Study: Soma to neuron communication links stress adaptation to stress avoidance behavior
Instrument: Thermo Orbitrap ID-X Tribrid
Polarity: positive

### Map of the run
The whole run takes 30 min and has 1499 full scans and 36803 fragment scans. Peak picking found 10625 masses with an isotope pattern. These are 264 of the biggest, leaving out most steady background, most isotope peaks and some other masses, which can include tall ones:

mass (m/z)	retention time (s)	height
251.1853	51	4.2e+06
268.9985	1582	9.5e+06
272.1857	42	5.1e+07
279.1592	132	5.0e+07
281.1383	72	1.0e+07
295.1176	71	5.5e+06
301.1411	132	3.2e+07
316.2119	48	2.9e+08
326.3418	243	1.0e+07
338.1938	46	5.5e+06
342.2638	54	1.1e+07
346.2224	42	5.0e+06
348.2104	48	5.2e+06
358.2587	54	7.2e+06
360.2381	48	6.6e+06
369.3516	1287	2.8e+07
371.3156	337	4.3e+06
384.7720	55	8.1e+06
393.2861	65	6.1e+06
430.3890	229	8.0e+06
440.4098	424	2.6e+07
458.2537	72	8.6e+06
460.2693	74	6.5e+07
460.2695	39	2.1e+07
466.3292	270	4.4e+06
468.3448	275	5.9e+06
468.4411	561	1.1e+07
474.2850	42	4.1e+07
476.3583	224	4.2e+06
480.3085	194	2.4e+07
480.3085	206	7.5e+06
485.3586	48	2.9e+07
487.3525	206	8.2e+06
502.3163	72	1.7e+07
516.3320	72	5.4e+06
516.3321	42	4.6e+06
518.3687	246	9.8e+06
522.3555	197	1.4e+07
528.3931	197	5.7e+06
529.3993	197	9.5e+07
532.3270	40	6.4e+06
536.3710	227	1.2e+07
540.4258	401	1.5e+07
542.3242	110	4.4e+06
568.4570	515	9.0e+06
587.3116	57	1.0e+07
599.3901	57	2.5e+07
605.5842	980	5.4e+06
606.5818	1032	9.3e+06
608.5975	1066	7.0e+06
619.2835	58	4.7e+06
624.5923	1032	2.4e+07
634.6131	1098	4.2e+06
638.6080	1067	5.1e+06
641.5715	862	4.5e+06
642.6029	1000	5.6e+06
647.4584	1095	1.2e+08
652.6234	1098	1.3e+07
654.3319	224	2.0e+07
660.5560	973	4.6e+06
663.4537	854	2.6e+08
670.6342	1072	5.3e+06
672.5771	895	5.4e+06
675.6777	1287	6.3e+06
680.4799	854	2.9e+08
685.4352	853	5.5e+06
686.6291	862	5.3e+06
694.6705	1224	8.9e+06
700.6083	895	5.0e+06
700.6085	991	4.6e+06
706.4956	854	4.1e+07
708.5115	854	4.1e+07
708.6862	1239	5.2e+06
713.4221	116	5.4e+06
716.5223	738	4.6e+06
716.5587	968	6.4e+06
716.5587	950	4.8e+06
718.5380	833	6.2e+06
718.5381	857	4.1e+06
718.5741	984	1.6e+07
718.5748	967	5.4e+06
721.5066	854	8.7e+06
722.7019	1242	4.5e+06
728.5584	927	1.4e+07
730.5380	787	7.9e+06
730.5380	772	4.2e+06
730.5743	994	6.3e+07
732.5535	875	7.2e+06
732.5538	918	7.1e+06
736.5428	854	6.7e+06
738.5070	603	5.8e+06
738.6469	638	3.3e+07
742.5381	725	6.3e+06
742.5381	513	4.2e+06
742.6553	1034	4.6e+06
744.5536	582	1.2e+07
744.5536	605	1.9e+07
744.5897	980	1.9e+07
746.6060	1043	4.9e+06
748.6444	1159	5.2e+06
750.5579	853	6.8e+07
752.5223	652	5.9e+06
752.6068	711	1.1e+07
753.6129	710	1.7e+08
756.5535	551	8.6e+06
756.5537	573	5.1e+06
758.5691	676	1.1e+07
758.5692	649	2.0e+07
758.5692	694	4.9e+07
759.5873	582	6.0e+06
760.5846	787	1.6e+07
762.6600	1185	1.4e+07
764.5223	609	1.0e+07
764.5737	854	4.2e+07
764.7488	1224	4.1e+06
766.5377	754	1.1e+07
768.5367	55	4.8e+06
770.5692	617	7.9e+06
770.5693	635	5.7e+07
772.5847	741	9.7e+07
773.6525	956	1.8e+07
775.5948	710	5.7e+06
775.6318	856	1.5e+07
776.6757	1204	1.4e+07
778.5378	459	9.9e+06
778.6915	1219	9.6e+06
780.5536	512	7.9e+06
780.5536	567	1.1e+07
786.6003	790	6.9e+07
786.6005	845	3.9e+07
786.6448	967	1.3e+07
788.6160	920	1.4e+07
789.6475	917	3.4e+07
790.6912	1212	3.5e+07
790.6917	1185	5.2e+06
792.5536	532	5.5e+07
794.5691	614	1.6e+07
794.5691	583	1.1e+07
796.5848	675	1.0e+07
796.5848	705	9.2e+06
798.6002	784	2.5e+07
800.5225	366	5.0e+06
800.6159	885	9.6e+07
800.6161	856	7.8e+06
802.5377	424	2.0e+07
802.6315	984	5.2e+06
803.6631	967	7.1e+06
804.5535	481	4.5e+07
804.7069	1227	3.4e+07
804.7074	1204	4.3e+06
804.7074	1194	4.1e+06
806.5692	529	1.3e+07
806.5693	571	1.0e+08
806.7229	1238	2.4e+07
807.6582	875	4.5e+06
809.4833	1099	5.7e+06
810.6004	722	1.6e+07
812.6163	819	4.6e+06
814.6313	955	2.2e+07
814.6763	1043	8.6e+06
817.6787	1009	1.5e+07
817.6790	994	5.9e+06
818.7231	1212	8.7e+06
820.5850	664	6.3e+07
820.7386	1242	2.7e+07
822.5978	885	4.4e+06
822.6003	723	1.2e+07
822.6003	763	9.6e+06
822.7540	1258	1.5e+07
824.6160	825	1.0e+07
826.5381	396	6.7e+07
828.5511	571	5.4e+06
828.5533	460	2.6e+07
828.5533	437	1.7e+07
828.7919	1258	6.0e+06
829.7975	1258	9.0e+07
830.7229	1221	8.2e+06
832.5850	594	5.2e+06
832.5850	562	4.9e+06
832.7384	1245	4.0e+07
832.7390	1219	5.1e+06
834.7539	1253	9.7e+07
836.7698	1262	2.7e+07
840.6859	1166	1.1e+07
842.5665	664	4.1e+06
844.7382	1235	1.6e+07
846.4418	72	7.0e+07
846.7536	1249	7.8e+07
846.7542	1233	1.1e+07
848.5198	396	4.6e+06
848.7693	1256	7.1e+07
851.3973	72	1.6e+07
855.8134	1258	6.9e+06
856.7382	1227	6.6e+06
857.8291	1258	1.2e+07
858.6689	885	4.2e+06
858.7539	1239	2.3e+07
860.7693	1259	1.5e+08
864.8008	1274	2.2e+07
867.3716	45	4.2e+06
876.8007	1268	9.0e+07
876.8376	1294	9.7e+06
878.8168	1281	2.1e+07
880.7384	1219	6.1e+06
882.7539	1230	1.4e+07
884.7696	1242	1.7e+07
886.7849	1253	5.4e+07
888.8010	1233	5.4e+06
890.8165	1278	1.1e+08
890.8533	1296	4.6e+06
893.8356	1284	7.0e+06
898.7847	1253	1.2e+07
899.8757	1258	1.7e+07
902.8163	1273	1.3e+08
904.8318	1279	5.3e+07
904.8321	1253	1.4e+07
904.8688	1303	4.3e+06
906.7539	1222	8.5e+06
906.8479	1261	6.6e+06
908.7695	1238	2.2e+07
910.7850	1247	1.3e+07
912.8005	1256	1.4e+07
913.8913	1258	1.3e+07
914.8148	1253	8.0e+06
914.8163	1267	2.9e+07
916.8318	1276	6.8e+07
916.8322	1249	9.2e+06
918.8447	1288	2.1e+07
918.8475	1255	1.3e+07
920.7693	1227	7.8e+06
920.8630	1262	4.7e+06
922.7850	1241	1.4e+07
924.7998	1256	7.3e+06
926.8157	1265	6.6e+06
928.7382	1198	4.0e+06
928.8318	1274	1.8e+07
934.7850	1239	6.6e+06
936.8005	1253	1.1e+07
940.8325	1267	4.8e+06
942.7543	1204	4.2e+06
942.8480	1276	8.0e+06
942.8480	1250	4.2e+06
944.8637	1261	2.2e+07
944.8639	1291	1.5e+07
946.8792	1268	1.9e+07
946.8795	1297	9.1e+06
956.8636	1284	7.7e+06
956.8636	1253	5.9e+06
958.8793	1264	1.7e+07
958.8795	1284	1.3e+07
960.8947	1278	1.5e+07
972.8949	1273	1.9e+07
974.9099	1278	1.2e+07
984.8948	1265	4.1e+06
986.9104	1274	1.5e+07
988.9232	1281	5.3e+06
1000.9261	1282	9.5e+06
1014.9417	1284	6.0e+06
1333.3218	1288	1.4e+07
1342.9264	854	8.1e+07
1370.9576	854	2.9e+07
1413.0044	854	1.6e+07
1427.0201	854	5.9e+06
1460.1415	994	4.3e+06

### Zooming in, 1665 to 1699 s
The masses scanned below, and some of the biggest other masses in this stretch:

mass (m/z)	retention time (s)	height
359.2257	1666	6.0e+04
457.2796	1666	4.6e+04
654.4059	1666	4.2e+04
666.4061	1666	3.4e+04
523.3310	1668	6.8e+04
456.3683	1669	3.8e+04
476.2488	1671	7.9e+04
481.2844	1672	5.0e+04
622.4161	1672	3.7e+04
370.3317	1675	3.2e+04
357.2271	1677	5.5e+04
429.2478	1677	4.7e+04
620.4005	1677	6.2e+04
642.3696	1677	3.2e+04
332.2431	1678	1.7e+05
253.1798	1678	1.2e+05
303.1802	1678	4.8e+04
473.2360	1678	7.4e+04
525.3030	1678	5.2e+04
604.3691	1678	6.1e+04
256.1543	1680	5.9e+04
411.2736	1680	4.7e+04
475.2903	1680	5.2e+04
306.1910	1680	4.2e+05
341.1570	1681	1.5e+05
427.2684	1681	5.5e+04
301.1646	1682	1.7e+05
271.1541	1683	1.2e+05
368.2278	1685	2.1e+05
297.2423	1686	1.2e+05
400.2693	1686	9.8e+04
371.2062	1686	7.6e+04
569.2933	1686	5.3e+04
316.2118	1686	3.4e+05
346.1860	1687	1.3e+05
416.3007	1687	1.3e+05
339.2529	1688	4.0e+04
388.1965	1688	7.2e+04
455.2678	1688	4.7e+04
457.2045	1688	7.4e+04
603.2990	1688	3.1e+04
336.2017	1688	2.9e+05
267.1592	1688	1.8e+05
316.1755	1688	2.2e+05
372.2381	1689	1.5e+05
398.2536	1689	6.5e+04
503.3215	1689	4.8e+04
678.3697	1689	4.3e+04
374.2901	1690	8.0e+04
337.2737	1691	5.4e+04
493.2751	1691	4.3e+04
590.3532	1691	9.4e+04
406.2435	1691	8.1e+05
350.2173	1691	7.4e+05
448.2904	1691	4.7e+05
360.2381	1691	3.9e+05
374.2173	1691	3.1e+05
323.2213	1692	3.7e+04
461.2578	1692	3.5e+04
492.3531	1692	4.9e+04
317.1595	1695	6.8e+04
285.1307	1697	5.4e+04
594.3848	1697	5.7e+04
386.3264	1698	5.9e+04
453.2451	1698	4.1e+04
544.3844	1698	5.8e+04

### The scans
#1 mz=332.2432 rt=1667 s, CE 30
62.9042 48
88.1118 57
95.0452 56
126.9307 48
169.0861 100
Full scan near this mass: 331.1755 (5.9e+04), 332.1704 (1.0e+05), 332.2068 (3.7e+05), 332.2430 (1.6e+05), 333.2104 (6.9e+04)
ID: Tentative composition C17H34NO5+. The spectrum may be mixed.
Peaks:
  88.1118 C5H14N+
  169.0861 C9H13O3+

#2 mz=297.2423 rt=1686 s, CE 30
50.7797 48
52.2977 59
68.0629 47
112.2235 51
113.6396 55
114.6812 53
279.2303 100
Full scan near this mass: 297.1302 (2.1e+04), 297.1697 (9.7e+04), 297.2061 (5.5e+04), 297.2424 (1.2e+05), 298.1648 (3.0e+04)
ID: The ion is C18H33O3+. This scan alone may not settle the call. Much of the strong signal is not assigned to this ion. The spectrum may be mixed.

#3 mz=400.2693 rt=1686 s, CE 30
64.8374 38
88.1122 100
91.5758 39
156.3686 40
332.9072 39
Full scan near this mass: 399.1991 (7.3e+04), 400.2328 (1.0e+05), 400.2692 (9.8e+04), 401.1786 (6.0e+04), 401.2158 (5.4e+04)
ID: Tentative composition C21H38NO6+. This scan alone may not settle the call. Much of the strong signal is not assigned to this ion. The spectrum may be mixed.

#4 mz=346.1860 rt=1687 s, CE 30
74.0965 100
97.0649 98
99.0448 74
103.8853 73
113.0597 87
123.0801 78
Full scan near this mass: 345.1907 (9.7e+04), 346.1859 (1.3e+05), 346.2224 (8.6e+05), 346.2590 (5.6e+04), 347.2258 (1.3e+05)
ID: Tentative composition C16H28NO7+. The spectrum may be mixed.
Peaks:
  74.0965 C4H12N+
  97.0649 C6H9O+
  99.0448 C5H7O2+
  113.0597 C6H9O2+
  123.0801 C8H11O+

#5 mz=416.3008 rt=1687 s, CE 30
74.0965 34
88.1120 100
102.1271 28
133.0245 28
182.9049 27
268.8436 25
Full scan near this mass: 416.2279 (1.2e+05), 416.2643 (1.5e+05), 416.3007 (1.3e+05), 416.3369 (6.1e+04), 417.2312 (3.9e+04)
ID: Tentative composition C22H42NO6+. This scan alone may not settle the call. The spectrum may be mixed.
Peaks:
  74.0965 C4H12N+
  88.1120 C5H14N+
  102.1271 C6H16N+

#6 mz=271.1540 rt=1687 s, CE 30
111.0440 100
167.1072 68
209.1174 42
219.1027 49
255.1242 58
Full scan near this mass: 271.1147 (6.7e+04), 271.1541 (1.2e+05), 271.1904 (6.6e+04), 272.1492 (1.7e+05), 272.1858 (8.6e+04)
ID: The ion is C14H23O5+. This ion alone may not settle the call.
Peaks:
  111.0440 C6H7O2+ (loss of C8H16O3)
  167.1072 C10H15O2+ (loss of C4H8O3)
  209.1174 C12H17O3+ (loss of C2H6O2)

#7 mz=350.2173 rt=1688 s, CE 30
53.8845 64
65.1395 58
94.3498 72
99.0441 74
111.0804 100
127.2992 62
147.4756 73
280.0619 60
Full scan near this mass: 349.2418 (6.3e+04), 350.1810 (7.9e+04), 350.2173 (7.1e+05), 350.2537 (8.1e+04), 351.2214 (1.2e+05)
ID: The ion is C16H32NO7+. This scan alone may not settle the call. Much of the strong signal is not assigned to this ion.

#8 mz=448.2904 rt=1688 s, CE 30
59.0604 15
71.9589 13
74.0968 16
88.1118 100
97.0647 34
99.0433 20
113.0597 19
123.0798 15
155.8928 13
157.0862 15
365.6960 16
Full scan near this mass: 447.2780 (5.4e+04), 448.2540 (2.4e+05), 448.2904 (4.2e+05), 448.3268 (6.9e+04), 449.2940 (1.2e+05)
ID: Tentative composition C22H42NO8+.
Peaks:
  74.0968 C4H12N+
  88.1118 C5H14N+
  97.0647 C6H9O+
  99.0433 C5H7O2+
  113.0597 C6H9O2+
  123.0798 C8H11O+
  157.0862 C8H13O3+

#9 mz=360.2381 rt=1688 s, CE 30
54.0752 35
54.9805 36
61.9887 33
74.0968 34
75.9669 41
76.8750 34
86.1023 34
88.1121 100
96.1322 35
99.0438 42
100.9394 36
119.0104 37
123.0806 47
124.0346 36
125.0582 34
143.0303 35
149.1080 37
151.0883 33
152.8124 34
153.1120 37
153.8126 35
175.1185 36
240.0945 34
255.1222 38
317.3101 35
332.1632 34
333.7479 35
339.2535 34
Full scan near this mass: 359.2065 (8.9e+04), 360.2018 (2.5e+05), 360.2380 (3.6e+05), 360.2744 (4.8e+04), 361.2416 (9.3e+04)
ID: Tentative composition C18H34NO6+. Much of the strong signal is not assigned to this ion. The spectrum may be mixed.

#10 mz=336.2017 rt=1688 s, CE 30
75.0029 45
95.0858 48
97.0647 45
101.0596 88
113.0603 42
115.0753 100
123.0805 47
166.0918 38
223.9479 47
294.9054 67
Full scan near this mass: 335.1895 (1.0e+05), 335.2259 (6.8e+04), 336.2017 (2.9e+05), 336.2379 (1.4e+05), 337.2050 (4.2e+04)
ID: Tentative composition C15H30NO7+. This scan alone may not settle the call.
Peaks:
  95.0858 C7H11+
  97.0647 C6H9O+
  101.0596 C5H9O2+
  113.0603 C6H9O2+
  115.0753 C6H11O2+
  123.0805 C8H11O+

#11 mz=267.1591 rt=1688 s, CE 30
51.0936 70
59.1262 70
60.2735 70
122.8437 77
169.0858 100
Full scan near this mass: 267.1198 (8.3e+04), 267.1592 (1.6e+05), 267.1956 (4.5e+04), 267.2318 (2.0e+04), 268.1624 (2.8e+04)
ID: The ion is C15H23O4+. This scan alone may not settle the call. Much of the strong signal is not assigned to this ion.

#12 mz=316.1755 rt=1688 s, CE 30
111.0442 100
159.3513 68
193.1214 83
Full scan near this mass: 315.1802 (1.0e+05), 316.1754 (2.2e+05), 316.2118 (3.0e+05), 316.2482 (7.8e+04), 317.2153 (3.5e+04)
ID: Tentative composition C15H26NO6+. This scan alone may not settle the call. The spectrum may be mixed.
Peaks:
  111.0442 C6H7O2+
  193.1214 C12H17O2+ (loss of C3H9NO4)

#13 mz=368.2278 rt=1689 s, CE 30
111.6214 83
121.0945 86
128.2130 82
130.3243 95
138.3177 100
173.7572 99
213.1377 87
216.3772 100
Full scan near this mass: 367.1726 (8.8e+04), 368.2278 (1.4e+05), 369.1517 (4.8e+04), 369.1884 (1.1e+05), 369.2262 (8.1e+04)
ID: Tentative composition C16H34NO8+. This ion alone may not settle the call. Much of the strong signal is not assigned to this ion.

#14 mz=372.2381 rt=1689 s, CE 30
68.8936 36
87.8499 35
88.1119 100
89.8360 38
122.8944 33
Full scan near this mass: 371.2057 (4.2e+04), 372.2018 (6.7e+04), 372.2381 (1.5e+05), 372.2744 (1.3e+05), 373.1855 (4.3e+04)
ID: Tentative composition C19H34NO6+. This scan alone may not settle the call. Much of the strong signal is not assigned to this ion. The spectrum may be mixed.

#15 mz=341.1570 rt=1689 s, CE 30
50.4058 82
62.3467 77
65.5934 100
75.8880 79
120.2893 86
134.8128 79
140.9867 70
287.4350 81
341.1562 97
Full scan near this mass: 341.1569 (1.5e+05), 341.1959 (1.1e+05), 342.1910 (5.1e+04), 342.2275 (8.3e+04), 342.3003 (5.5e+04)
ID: Tentative composition C15H26NaO7+. This ion alone may not settle the call. Much of the strong signal is not assigned to this ion. The spectrum may be mixed.

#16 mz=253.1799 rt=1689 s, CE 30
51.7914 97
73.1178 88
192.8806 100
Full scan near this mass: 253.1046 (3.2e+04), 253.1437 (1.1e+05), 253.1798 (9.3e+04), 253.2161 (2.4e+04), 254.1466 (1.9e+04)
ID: The ion is C15H25O3+. This scan alone may not settle the call. Much of the strong signal is not assigned to this ion. The spectrum may be mixed.

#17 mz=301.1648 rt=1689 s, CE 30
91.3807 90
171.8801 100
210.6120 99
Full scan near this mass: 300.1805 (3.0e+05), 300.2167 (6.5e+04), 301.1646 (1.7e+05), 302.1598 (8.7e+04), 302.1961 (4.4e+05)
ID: Tentative composition C15H25O6+. This ion alone may not settle the call. Much of the strong signal is not assigned to this ion.

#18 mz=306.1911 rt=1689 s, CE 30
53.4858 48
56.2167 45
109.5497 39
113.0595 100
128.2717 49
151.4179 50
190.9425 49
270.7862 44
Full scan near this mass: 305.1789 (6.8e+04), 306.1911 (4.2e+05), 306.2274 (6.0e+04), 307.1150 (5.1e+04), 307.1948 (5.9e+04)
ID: Tentative composition C14H28NO6+. Much of the strong signal is not assigned to this ion.

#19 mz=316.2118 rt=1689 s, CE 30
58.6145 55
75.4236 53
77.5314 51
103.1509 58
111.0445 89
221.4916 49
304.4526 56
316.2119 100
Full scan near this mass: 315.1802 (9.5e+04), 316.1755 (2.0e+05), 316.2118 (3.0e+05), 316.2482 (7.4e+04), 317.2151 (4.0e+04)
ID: Tentative composition C16H30NO5+. This scan alone may not settle the call. Much of the strong signal is not assigned to this ion. The spectrum may be mixed.

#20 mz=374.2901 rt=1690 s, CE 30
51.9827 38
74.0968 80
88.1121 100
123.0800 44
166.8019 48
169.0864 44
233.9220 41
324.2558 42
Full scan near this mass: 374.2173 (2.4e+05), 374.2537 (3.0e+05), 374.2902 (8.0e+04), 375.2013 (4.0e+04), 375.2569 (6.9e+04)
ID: The ion is C20H40NO5+.
Peaks:
  74.0968 C4H12N+
  88.1121 C5H14N+
  123.0800 C8H11O+
  169.0864 C9H13O3+

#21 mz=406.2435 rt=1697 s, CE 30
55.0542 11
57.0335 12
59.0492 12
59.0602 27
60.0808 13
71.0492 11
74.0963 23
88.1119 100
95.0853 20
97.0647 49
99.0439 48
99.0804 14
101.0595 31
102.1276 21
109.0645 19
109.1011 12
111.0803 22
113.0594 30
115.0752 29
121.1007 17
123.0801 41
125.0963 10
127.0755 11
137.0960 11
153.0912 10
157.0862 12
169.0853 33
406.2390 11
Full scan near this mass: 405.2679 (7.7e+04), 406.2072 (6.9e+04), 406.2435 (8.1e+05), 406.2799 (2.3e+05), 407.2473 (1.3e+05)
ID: Tentative composition C19H36NO8+.
Peaks:
  55.0542 C4H7+
  57.0335 C3H5O+
  59.0492 C3H7O+
  71.0492 C4H7O+
  95.0853 C7H11+
  97.0647 C6H9O+
  99.0439 C5H7O2+
  99.0804 C6H11O+
  101.0595 C5H9O2+
  109.0645 C7H9O+
  109.1011 C8H13+
  111.0803 C7H11O+
  113.0594 C6H9O2+
  115.0752 C6H11O2+
  121.1007 C9H13+
  123.0801 C8H11O+
  125.0963 C8H13O+
  127.0755 C7H11O2+
  137.0960 C9H13O+
  153.0912 C9H13O2+
  157.0862 C8H13O3+
  169.0853 C9H13O3+
  406.2390 C19H36NO8+ (precursor)

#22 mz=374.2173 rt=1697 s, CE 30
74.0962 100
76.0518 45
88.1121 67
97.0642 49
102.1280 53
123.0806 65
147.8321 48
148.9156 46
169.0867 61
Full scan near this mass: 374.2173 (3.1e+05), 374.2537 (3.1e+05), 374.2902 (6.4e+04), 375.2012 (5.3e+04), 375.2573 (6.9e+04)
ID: The ion is C18H32NO7+.
Peaks:
  97.0642 C6H9O+
  123.0806 C8H11O+
  169.0867 C9H13O3+

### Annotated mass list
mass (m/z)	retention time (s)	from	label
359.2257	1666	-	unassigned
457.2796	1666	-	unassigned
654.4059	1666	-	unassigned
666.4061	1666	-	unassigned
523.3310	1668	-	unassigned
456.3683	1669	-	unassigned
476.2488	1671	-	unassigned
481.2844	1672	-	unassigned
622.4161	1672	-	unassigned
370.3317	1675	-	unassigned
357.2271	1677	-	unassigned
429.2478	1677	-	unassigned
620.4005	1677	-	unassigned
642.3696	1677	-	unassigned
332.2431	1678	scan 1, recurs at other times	tentatively C17H34NO5+ (the spectrum may be mixed) (perhaps background, or a peak's tail)
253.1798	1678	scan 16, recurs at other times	probably C15H25O3+ (the spectrum may be mixed) (perhaps background, or a peak's tail)
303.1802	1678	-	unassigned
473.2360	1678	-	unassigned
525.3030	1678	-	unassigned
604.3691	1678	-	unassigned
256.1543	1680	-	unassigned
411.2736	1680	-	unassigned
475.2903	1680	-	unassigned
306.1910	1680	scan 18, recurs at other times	tentatively C14H28NO6+ (the spectrum may be mixed) (perhaps background, or a peak's tail)
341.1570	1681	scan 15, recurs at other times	tentatively C15H26NaO7+ (the spectrum may be mixed) (perhaps background, or a peak's tail)
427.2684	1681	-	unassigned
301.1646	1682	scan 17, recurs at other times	tentatively C15H25O6+ (the spectrum may be mixed) (perhaps background, or a peak's tail)
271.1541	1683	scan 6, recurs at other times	probably C14H23O5+ (perhaps background, or a peak's tail)
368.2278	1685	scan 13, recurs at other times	tentatively C16H34NO8+ (the spectrum may be mixed) (perhaps background, or a peak's tail)
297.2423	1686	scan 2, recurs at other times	probably C18H33O3+ (the spectrum may be mixed) (perhaps background, or a peak's tail)
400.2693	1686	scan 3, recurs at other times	tentatively C21H38NO6+ (the spectrum may be mixed) (perhaps background, or a peak's tail)
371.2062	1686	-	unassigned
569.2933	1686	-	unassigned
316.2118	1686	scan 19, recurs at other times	tentatively C16H30NO5+ (the spectrum may be mixed) (perhaps background, or a peak's tail)
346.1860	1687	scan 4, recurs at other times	tentatively C16H28NO7+ (the spectrum may be mixed) (perhaps background, or a peak's tail)
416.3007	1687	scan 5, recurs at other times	tentatively C22H42NO6+ (the spectrum may be mixed) (perhaps background, or a peak's tail)
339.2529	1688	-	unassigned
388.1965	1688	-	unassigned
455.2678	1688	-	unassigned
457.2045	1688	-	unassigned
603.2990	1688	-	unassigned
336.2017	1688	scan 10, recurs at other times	tentatively C15H30NO7+ (perhaps background, or a peak's tail)
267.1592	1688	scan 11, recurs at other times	probably C15H23O4+ (the spectrum may be mixed) (perhaps background, or a peak's tail)
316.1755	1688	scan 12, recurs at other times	tentatively C15H26NO6+ (the spectrum may be mixed) (perhaps background, or a peak's tail)
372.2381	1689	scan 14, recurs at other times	tentatively C19H34NO6+ (the spectrum may be mixed) (perhaps background, or a peak's tail)
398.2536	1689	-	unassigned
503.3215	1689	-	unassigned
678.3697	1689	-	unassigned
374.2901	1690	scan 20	C20H40NO5+
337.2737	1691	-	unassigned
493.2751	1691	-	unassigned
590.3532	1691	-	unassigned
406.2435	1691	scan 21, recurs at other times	tentatively C19H36NO8+ (perhaps background, or a peak's tail)
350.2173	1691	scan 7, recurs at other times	probably C16H32NO7+ (the spectrum may be mixed) (perhaps background, or a peak's tail)
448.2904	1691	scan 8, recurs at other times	tentatively C22H42NO8+ (perhaps background, or a peak's tail)
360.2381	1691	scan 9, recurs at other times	tentatively C18H34NO6+ (the spectrum may be mixed) (perhaps background, or a peak's tail)
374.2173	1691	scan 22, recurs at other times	C18H32NO7+ (perhaps background, or a peak's tail)
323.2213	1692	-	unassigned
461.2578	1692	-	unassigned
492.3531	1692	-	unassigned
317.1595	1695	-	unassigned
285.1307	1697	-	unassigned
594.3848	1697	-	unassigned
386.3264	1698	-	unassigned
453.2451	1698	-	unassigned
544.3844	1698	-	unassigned